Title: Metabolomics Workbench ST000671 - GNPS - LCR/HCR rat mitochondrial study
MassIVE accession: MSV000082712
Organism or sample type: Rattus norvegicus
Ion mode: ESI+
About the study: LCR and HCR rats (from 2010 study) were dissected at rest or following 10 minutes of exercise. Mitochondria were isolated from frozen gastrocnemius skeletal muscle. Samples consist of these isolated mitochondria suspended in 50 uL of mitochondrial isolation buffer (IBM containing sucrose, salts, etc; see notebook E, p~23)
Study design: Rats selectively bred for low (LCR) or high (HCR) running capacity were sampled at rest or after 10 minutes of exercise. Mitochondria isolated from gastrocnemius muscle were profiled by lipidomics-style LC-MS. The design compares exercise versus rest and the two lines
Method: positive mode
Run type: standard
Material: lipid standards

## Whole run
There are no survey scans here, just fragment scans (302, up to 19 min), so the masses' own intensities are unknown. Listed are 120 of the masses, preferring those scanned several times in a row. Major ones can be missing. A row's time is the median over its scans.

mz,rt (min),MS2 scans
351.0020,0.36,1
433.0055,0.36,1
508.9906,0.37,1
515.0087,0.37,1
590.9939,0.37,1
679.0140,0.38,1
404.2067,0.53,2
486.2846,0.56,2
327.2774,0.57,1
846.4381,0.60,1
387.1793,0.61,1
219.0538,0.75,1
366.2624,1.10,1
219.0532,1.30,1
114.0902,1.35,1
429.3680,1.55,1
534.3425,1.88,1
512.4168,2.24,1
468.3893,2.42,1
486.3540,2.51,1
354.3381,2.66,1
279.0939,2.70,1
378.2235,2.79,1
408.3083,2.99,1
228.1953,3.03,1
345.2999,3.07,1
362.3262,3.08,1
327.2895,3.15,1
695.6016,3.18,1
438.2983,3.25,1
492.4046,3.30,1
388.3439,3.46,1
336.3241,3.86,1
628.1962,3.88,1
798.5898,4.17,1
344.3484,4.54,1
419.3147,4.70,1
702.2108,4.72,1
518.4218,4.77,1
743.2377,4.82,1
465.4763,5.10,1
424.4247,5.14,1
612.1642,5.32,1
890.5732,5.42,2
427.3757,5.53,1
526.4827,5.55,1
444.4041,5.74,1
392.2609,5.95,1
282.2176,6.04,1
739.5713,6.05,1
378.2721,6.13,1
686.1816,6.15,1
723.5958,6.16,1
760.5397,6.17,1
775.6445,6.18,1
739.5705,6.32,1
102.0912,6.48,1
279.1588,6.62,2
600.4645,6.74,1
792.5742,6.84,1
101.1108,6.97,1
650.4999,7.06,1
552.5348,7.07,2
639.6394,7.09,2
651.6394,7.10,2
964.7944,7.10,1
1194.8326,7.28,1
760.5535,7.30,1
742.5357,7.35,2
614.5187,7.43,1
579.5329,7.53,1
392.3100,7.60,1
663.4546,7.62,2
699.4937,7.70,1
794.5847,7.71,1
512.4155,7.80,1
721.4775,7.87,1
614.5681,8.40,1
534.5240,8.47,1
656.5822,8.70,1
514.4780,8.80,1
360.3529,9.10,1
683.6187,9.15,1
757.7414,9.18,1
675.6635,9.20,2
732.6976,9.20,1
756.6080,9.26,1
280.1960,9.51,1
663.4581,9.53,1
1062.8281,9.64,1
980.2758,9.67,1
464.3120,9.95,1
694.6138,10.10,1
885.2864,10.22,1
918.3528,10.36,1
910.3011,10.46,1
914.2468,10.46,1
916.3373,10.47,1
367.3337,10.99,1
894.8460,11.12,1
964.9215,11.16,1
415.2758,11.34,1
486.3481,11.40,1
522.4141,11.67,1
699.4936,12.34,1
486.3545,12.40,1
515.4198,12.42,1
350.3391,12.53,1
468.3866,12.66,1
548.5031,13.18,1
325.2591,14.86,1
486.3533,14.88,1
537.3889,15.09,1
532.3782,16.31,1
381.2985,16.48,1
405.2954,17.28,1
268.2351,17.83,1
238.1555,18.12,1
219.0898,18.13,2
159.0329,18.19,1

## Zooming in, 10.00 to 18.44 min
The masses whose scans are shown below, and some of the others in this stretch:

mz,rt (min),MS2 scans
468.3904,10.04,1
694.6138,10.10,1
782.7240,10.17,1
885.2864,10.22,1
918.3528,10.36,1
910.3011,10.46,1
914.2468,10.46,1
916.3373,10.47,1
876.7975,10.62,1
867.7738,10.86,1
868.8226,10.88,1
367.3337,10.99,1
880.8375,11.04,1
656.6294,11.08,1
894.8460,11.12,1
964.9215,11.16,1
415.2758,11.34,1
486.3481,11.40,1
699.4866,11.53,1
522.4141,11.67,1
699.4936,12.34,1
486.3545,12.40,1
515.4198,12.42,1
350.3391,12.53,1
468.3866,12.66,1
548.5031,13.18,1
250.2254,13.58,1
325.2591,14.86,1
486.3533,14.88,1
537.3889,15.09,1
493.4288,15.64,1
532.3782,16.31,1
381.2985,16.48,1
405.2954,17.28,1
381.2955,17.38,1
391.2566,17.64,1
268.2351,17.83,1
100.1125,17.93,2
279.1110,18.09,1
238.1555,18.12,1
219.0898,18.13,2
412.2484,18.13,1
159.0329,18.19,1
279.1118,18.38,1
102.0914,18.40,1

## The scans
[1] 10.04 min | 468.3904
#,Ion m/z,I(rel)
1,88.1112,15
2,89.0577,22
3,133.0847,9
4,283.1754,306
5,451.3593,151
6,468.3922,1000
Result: C24H54NO7+; most likely C24H50O7 as [M+NH4]+. No structure assigned. Class: Organooxygen compounds.
Ranked candidates for C24H50O7 [M+NH4]+: Hexaethylene glycol monododecyl ether, CCCCCCCCCCCCOCCOCCOCCOCCOCCOCCO (0.18); CCCCCCCCCCC(C)OCCOCCOCCOCCOCCOCCO (in silico) (0.08); something else (0.74)

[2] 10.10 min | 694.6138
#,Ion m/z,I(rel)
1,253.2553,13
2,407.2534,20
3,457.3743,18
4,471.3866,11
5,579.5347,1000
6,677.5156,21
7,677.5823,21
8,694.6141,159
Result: Ranked ion formulas (unconfirmed): C46H80NO3+ 0.40. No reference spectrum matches.

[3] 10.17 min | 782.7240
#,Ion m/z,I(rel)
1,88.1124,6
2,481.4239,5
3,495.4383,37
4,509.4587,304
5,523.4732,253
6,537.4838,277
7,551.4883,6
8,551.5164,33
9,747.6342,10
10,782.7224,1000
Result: triacylglycerol; TG 45:0; C48H92O6; [M+NH4]+.

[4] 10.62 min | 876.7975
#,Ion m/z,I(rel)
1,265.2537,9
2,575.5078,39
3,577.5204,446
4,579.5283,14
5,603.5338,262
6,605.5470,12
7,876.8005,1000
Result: [M+NH4]+ of TG 52:2, C55H102O6 (rule-based lipid annotation).

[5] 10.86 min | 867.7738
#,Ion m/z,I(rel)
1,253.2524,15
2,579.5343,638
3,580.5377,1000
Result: Tentative composition C55H104NaO5+. This ion alone may not settle the call.

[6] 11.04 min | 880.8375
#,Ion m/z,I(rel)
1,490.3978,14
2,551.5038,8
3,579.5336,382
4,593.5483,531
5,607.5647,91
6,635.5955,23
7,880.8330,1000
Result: C55H110NO6+; most likely C55H106O6 as [M+NH4]+. No structure assigned.

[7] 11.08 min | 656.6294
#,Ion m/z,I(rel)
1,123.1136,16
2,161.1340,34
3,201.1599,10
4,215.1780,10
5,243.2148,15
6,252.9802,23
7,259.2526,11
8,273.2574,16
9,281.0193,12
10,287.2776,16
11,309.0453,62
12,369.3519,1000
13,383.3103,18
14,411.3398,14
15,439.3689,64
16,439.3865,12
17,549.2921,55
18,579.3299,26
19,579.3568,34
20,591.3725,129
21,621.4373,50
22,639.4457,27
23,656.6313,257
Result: Lipid: CE 17:0 (C44H78O2, [M+NH4]+).

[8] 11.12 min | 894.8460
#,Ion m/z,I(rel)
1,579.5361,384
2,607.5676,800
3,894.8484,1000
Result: C56H112NO6+; most likely C56H108O6 as [M+NH4]+. No structure assigned.

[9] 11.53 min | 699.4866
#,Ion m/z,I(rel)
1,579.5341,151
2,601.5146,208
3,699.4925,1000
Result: C37H73NaO8P+; most likely C37H73O8P as [M+Na]+. No structure assigned.

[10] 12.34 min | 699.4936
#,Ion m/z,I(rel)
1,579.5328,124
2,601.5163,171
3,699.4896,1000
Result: C37H73NaO8P+; most likely C37H73O8P as [M+Na]+. No structure assigned. Class: Glycerophospholipids.

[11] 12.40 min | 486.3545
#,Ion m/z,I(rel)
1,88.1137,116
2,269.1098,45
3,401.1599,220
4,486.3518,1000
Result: Tentative composition C28H49NNaO4+. This ion alone may not settle the call.

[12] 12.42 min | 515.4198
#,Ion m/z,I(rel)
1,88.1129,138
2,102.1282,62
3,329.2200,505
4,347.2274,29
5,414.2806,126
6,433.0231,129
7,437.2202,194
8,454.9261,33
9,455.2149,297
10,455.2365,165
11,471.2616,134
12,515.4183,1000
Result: Fragments with one fitting formula: 102.1282 C6H16N+, 88.1129 C5H14N+. No formula scored well. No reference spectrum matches.

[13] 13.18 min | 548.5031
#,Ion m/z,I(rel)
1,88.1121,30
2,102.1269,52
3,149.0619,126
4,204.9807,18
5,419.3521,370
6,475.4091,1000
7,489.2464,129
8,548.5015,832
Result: Tentative composition C35H66NO3+. A better scan would help confirm this.

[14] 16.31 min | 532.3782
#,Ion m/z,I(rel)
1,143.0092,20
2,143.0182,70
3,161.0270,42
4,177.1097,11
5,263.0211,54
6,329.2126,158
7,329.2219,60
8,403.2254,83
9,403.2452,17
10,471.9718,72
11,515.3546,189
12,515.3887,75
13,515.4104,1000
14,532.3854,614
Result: Precursor loses NH3 to 515.3546. Tentative composition C28H54NO8+.

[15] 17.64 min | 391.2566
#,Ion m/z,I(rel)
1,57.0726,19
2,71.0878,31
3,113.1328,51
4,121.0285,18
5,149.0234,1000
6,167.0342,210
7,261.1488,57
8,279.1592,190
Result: Fragments with one fitting formula: 113.1328 C8H17+. Ranked ion formulas (unconfirmed): C22H35N2O4+ 0.13. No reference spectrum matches.

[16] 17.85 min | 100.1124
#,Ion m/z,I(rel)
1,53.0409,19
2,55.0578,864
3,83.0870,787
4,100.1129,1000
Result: Precursor loses NH3 to 83.0870. The ion is C6H14N+.

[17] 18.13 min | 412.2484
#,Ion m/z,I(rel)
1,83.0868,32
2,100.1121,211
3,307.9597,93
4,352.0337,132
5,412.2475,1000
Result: Tentative composition C25H34NO4+. A better scan would help confirm this.

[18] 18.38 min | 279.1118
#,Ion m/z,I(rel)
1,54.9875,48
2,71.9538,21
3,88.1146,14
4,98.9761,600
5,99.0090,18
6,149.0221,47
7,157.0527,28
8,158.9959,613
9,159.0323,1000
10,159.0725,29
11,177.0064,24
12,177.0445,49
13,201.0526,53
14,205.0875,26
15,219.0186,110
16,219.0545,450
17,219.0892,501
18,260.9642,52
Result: Likely metal adduct ion.

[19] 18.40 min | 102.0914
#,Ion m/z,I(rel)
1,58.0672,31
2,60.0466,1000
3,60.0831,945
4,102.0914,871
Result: Tentative composition C5H12NO+.

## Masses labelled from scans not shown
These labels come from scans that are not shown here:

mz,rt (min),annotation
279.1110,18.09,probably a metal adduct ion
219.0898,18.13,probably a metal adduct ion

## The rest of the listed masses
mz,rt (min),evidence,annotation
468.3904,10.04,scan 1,probably C24H50O7 [M+NH4]+
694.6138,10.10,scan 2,no label
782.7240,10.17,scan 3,"TG 45:0, C48H92O6 [M+NH4]+"
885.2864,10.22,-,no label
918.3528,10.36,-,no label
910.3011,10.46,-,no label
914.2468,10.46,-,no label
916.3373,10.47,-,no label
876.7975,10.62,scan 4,"TG 52:2, C55H102O6 [M+NH4]+"
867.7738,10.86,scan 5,tentatively C55H104NaO5+
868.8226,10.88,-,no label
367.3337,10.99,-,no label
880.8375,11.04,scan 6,probably C55H106O6 [M+NH4]+
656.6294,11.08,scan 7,"CE 17:0, C44H78O2 [M+NH4]+"
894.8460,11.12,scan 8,probably C56H108O6 [M+NH4]+
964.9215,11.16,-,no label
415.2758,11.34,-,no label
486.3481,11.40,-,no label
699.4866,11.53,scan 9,probably C37H73O8P [M+Na]+
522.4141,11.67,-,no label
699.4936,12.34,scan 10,probably C37H73O8P [M+Na]+
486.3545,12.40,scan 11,tentatively C28H49NNaO4+
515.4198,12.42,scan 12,no label
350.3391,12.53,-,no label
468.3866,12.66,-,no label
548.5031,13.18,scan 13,tentatively C35H66NO3+
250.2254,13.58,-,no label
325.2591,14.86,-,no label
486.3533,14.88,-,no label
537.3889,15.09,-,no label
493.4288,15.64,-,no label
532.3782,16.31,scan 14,tentatively C28H54NO8+
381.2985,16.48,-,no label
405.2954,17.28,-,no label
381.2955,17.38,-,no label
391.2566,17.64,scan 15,no label
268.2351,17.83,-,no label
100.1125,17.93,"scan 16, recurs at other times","probably C6H14N+ (perhaps background, or a peak's tail)"
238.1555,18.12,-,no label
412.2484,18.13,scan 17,tentatively C25H34NO4+
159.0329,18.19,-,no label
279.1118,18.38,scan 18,probably a metal adduct ion
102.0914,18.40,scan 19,tentatively C5H12NO+